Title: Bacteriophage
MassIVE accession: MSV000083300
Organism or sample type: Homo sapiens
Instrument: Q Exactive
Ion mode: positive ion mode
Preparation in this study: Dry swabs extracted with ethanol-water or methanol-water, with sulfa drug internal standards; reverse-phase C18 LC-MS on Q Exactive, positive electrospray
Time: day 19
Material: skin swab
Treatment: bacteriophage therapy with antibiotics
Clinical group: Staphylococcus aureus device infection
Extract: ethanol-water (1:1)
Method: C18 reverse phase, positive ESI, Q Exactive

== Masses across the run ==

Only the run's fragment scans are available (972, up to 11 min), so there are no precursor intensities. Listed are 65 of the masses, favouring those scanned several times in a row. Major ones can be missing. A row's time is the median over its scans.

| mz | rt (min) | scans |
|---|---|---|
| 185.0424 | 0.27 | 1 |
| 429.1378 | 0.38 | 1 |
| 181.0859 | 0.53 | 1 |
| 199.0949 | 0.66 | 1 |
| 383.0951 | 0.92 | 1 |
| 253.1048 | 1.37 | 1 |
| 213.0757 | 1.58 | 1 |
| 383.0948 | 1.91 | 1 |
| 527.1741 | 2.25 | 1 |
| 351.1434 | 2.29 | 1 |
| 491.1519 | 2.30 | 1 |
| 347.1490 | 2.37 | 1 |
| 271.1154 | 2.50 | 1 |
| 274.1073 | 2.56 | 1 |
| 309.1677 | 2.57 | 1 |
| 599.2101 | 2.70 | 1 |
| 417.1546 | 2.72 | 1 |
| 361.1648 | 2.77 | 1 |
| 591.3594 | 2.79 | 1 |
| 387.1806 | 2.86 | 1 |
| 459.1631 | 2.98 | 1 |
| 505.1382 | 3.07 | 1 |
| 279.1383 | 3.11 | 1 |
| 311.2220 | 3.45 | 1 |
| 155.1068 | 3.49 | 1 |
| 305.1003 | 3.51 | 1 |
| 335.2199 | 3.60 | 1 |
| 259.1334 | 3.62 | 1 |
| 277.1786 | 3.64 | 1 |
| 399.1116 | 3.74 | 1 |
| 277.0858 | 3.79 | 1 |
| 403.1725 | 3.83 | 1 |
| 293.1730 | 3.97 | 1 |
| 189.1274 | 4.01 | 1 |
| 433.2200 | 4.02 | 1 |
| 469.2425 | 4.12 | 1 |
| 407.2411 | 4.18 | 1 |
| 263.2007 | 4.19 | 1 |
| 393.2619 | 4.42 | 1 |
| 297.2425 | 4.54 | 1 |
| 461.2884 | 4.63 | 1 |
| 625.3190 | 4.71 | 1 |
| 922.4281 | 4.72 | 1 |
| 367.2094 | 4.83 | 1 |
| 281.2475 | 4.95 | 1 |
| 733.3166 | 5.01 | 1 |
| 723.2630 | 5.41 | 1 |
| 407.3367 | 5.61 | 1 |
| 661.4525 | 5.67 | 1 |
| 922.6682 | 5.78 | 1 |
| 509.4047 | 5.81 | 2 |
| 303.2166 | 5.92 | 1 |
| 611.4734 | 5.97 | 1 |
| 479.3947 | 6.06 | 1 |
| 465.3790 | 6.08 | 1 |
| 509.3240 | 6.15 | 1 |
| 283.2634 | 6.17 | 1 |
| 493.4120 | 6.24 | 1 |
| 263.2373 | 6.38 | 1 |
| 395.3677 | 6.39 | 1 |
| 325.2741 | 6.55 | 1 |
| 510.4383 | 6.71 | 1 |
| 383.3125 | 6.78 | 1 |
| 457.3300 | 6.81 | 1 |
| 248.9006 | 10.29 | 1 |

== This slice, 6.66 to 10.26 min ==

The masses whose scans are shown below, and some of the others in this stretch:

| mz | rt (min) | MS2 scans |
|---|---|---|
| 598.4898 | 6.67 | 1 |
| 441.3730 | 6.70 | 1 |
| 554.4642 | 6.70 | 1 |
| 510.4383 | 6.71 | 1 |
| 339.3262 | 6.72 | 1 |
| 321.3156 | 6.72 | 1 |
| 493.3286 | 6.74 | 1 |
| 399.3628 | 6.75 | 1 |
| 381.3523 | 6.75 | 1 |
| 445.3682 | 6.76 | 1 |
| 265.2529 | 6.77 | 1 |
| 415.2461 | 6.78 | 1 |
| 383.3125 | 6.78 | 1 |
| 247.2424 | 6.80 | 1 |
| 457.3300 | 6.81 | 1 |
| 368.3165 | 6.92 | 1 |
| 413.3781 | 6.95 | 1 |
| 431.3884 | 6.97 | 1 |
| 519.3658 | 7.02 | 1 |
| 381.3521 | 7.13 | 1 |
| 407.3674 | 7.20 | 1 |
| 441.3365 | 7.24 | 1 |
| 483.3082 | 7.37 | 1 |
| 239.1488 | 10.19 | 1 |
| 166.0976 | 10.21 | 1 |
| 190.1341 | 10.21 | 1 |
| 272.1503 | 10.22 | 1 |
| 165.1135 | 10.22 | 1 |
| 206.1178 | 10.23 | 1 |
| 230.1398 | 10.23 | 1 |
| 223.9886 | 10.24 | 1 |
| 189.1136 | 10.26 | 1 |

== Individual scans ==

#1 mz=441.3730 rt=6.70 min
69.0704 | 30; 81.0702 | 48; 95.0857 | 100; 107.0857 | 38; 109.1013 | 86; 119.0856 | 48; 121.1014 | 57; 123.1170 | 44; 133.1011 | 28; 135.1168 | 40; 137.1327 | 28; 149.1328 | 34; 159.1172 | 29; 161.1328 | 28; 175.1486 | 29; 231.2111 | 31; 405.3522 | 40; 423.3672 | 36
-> Formula C30H48O2, ion [M+H]+. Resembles 22-Hydoxy-2-hopen-1-one (CC(C)(O)C1CCC2(C)C1CCC1(C)C2CCC2C3(C)C(=O)C=CC(C)(C)C3CCC21C) but not peak for peak; possibly an isomer.
Peak assignments:
  69.0704: C5H9+
  81.0702: C6H9+
  95.0857: C7H11+
  107.0857: C8H11+
  109.1013: C8H13+
  119.0856: C9H11+
  121.1014: C9H13+
  123.1170: C9H15+
  133.1011: C10H13+
  135.1168: C10H15+
  137.1327: C10H17+
  149.1328: C11H17+
  159.1172: C12H15+
  161.1328: C12H17+
  175.1486: C13H19+
  231.2111: C17H27+
  405.3522: C30H45+ (2 H2O lost)

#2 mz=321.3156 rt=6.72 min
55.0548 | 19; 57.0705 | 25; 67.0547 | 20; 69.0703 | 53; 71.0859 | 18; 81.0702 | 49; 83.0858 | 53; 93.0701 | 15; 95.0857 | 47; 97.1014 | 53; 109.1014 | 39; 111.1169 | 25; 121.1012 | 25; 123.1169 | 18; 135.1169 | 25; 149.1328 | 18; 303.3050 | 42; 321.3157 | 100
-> The ion is C22H41O+.
Peak assignments:
  55.0548: C4H7+
  57.0705: C4H9+
  67.0547: C5H7+
  69.0703: C5H9+
  71.0859: C5H11+
  81.0702: C6H9+
  83.0858: C6H11+
  93.0701: C7H9+
  95.0857: C7H11+
  97.1014: C7H13+
  109.1014: C8H13+
  111.1169: C8H15+
  121.1012: C9H13+
  123.1169: C9H15+ (C13H26O lost)
  135.1169: C10H15+ (C12H26O lost)
  149.1328: C11H17+ (C11H24O lost)
  303.3050: C22H39+ (H2O lost)
  321.3157: C22H41O+ precursor

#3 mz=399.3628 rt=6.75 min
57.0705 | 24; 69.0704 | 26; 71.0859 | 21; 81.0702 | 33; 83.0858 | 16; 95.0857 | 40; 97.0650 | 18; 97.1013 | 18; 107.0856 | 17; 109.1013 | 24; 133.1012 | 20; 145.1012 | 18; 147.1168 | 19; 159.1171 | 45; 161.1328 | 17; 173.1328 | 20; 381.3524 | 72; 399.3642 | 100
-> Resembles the [M+H-H2O]+ spectrum of 7alpha-Hydroxycholesterol (CC(C)CCCC(C)C1CCC2C3C(O)C=C4CC(O)CCC4(C)C3CCC12C, m/z 385.3465); the precursor differs by +CH2. (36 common, 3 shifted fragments) That gives C28H47O+. Probably one more CH2 (methylated form or homolog); the site is not known.
Peak assignments:
  57.0705: C4H9+
  69.0704: C5H9+
  71.0859: C5H11+
  81.0702: C6H9+
  83.0858: C6H11+
  95.0857: C7H11+
  97.1013: C7H13+
  107.0856: C8H11+
  109.1013: C8H13+
  133.1012: C10H13+
  145.1012: C11H13+
  147.1168: C11H15+
  159.1171: C12H15+
  161.1328: C12H17+
  173.1328: C13H17+
  381.3524: C28H45+ (H2O lost)
  399.3642: C28H47O+ precursor

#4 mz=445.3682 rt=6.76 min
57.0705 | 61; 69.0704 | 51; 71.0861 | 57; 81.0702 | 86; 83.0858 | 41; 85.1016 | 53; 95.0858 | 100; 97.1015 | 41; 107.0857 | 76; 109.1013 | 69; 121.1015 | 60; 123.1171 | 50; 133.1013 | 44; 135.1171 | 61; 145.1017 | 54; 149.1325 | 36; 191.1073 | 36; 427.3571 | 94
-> Level 3: related to the [M+H]+ ion of Ergosterol peroxide, CC(C)C(C)C=CC(C)C1CCC2C1(C)CCC1C23C=CC2(CC(O)CCC12C)OO3, with +CH4 (+16.0313 Da). 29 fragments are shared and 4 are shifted. Likely C29H48O3, observed as [M+H]+. Treat the relationship as a lead only.
Peak assignments:
  57.0705: C4H9+
  69.0704: C5H9+
  71.0861: C5H11+
  81.0702: C6H9+
  83.0858: C6H11+
  85.1016: C6H13+
  95.0858: C7H11+
  97.1015: C7H13+
  107.0857: C8H11+
  109.1013: C8H13+
  121.1015: C9H13+
  123.1171: C9H15+
  133.1013: C10H13+
  135.1171: C10H15+
  145.1017: C11H13+
  149.1325: C11H17+
  191.1073: C12H15O2+
  427.3571: C29H47O2+ (H2O lost)

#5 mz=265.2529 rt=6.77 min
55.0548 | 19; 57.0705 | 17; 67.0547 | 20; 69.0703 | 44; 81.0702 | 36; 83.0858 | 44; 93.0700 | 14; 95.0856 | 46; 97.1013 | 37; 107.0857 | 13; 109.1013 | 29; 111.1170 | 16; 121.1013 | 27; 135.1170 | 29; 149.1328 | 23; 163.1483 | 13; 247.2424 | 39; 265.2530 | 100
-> FA 18:1, C18H34O2, [M+H-H2O]+ (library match). The chain is known only by its carbons and double bonds.
Peak assignments:
  55.0548: C4H7+
  57.0705: C4H9+
  67.0547: C5H7+ (C13H26O lost)
  69.0703: C5H9+ (C13H24O lost)
  81.0702: C6H9+ (C12H24O lost)
  83.0858: C6H11+ (C12H22O lost)
  93.0700: C7H9+ (C11H24O lost)
  95.0856: C7H11+ (C11H22O lost)
  97.1013: C7H13+ (C11H20O lost)
  107.0857: C8H11+ (C10H22O lost)
  109.1013: C8H13+ (C10H20O lost)
  111.1170: C8H15+ (C10H18O lost)
  121.1013: C9H13+ (C9H20O lost)
  135.1170: C10H15+ (C8H18O lost)
  149.1328: C11H17+ (C7H16O lost)
  163.1483: C12H19+ (C6H14O lost)
  247.2424: C18H31+ (H2O lost)
  265.2530: C18H33O+ precursor

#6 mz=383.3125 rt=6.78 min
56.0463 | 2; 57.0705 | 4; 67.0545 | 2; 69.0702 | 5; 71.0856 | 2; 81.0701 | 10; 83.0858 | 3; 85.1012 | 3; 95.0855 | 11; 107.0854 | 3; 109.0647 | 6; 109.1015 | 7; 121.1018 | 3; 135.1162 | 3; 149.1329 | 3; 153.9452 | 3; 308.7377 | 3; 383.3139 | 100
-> Fragments with one fitting formula: 149.1329 C11H17+, 121.1018 C9H13+, 109.1015 C8H13+, 109.0647 C7H9O+, 107.0854 C8H11+, 95.0855 C7H11+, 85.1012 C6H13+, 83.0858 C6H11+, 81.0701 C6H9+, 71.0856 C5H11+, 69.0702 C5H9+, 67.0545 C5H7+, 57.0705 C4H9+. Formula: undetermined. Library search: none.

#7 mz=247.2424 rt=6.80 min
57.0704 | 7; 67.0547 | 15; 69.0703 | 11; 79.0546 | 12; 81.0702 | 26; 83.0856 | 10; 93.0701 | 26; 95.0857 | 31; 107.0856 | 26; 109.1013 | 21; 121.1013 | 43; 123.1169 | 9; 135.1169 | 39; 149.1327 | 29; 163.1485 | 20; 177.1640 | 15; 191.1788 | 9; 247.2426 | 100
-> Comes out with scan 5, and the two masses fit one molecule, C18H34O2, as [M+H-H2O]+ there and [M+H-2H2O]+ here. That would make the ion C18H31+.
Peak assignments:
  57.0704: C4H9+ (C14H22 lost)
  67.0547: C5H7+ (C13H24 lost)
  69.0703: C5H9+ (C13H22 lost)
  79.0546: C6H7+ (C12H24 lost)
  81.0702: C6H9+ (C12H22 lost)
  83.0856: C6H11+ (C12H20 lost)
  93.0701: C7H9+ (C11H22 lost)
  95.0857: C7H11+ (C11H20 lost)
  107.0856: C8H11+ (C10H20 lost)
  109.1013: C8H13+ (C10H18 lost)
  121.1013: C9H13+ (C9H18 lost)
  123.1169: C9H15+ (C9H16 lost)
  135.1169: C10H15+ (C8H16 lost)
  149.1327: C11H17+ (C7H14 lost)
  163.1485: C12H19+ (C6H12 lost)
  177.1640: C13H21+ (C5H10 lost)
  191.1788: C14H23+ (C4H8 lost)
  247.2426: C18H31+ precursor

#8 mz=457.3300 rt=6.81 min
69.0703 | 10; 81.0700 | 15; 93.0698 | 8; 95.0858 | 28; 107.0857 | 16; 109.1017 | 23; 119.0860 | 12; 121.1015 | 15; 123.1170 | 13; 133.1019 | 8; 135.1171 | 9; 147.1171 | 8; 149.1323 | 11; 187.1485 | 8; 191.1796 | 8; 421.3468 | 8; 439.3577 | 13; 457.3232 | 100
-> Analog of 2a-Acetoxy-3,22-stictandione (CC(=O)OC1CC2(C)C(CCC3(C)C2CCC2C4(C)CCC(C)(C)C(=O)C4CCC23C)C(C)(C)C1=O); mass difference -42.0470, -C3H6. (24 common, 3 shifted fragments) Ion C29H45O4+, neutral C29H44O4. The scaffold is a hypothesis.
Peak assignments:
  69.0703: C5H9+
  81.0700: C6H9+
  93.0698: C7H9+
  95.0858: C7H11+
  107.0857: C8H11+
  109.1017: C8H13+
  119.0860: C9H11+
  121.1015: C9H13+
  123.1170: C9H15+
  133.1019: C10H13+
  135.1171: C10H15+
  147.1171: C11H15+
  149.1323: C11H17+
  187.1485: C14H19+
  191.1796: C14H23+

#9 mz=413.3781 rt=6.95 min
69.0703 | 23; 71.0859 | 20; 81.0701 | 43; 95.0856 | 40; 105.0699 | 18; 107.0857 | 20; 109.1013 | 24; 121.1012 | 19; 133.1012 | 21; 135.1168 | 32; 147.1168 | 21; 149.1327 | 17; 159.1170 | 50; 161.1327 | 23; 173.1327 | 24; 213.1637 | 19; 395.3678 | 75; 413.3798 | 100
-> Level 3: related to the [M+H-H2O]+ ion of 7alpha-Hydroxycholesterol, CC(C)CCCC(C)C1CCC2C3C(O)C=C4CC(O)CCC4(C)C3CCC12C, with +C2H4 (+28.0313 Da). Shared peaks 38, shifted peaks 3. That gives C29H49O+.
Peak assignments:
  69.0703: C5H9+
  71.0859: C5H11+
  81.0701: C6H9+
  95.0856: C7H11+
  105.0699: C8H9+
  107.0857: C8H11+
  109.1013: C8H13+
  121.1012: C9H13+
  133.1012: C10H13+
  135.1168: C10H15+
  147.1168: C11H15+
  149.1327: C11H17+
  159.1170: C12H15+
  161.1327: C12H17+
  173.1327: C13H17+
  213.1637: C16H21+
  395.3678: C29H47+ (H2O lost)
  413.3798: C29H49O+ precursor

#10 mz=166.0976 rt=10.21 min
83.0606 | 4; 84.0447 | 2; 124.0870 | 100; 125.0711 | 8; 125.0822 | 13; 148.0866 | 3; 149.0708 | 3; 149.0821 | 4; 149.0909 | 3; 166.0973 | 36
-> C8H12N3O+; most likely C8H11N3O as [M+H]+. No structure assigned.
Structure candidates for C8H11N3O [M+H]+, most likely first:
  9% N-(2,5-dimethylpyrimidin-4-yl)acetamide, CC(=O)Nc1nc(C)ncc1C (in silico)
  4% CC(=O)Nc1cnc(C)nc1C (in silico)
  4% CC(=O)Nc1nc(C)cnc1C (in silico)
  83% not listed
Peak assignments:
  124.0870: C6H10N3+ (C2H2O lost)
  125.0711: C6H9N2O+ (C2H3N lost)
  166.0973: C8H12N3O+ precursor

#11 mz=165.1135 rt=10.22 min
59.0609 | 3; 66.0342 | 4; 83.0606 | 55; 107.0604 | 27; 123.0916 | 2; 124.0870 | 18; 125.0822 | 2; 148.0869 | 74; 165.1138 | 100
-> The ion is C8H13N4+.
Peak assignments:
  66.0342: C4H4N+ (C4H9N3 lost)
  83.0606: C4H7N2+ (C4H6N2 lost)
  107.0604: C6H7N2+ (C2H6N2 lost)
  124.0870: C6H10N3+ (C2H3N lost)
  148.0869: C8H10N3+ (NH3 lost)
  165.1138: C8H13N4+ precursor

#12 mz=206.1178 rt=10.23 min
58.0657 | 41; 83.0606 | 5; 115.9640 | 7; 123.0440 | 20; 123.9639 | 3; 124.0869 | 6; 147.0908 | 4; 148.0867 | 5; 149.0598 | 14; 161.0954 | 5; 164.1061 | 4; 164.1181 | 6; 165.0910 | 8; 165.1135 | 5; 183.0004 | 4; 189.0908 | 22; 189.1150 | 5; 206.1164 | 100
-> The ion is C12H16NO2+.
Peak assignments:
  58.0657: C3H8N+ (C9H8O2 lost)
  123.0440: C7H7O2+ (C5H9N lost)
  149.0598: C9H9O2+ (C3H7N lost)
  161.0954: C11H13O+ (CH3NO lost)
  165.0910: C10H13O2+ (C2H3N lost)
  189.0908: C12H13O2+ (NH3 lost)
  189.1150: C12H15NO+•
  206.1164: C12H16NO2+ precursor

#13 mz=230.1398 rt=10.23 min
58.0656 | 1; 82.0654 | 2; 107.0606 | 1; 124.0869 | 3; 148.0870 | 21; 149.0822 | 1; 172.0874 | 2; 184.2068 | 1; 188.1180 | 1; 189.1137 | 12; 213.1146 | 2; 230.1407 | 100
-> The ion is C12H16N5+.
Peak assignments:
  82.0654: C5H8N+ (C7H8N4 lost)
  107.0606: C6H7N2+ (C6H9N3 lost)
  124.0869: C6H10N3+ (C6H6N2 lost)
  148.0870: C8H10N3+ (C4H6N2 lost)
  172.0874: C10H10N3+ (C2H6N2 lost)
  189.1137: C10H13N4+ (C2H3N lost)
  213.1146: C12H13N4+ (NH3 lost)
  230.1407: C12H16N5+ precursor

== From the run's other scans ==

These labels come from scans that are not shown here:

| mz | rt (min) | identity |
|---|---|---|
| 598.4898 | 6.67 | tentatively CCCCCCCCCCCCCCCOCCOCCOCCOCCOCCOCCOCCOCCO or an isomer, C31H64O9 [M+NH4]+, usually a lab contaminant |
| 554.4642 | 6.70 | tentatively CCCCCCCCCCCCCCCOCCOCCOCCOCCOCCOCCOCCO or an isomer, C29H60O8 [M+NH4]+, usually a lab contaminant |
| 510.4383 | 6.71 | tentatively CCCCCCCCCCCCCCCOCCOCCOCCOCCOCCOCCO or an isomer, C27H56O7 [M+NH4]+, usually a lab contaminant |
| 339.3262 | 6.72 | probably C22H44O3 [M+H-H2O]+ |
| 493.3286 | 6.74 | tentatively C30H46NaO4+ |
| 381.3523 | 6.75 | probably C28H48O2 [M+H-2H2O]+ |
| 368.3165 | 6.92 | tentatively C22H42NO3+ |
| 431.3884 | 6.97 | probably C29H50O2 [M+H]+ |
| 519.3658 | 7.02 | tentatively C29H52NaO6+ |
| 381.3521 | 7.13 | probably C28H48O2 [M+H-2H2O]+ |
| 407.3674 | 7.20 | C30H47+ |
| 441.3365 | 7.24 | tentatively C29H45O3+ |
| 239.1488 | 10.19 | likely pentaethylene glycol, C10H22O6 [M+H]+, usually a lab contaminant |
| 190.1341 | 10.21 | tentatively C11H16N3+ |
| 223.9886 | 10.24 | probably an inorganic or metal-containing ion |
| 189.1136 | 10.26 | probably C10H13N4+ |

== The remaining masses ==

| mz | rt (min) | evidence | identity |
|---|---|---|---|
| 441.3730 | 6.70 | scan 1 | tentatively 22-Hydoxy-2-hopen-1-one or an isomer, C30H48O2 [M+H]+ |
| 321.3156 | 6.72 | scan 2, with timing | probably [M+H-2H2O]+ of the molecule that gives 339.3262 (C22H44O3) |
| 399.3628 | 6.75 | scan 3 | C28H47O+ |
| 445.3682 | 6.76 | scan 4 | probably C29H48O3 [M+H]+ |
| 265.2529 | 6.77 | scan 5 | putatively FA 18:1, C18H34O2 [M+H-H2O]+ |
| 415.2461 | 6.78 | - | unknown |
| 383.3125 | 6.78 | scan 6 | unknown |
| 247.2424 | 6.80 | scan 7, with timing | probably [M+H-2H2O]+ of the molecule that gives 265.2529 (putatively FA 18:1) |
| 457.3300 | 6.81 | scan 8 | C29H45O4+ |
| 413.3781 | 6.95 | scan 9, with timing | probably [M+H-H2O]+ of the molecule that gives 431.3884 (C29H50O2) |
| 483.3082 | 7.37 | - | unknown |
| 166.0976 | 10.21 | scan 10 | probably C8H11N3O [M+H]+ |
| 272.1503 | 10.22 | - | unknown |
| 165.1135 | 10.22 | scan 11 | C8H13N4+ |
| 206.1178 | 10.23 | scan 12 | C12H16NO2+ |
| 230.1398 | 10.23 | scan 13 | C12H16N5+ |

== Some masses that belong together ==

- At 6.72 min, 2 masses probably come from one molecule, C22H44O3: 339.3262 [M+H-H2O]+ and 321.3156 [M+H-2H2O]+.
- At 6.77 min, 2 masses probably come from one molecule, putatively FA 18:1 (C18H34O2): 265.2529 [M+H-H2O]+ and 247.2424 [M+H-2H2O]+.
- At 6.97 min, 2 masses probably come from one molecule, C29H50O2: 431.3884 [M+H]+ and 413.3781 [M+H-H2O]+.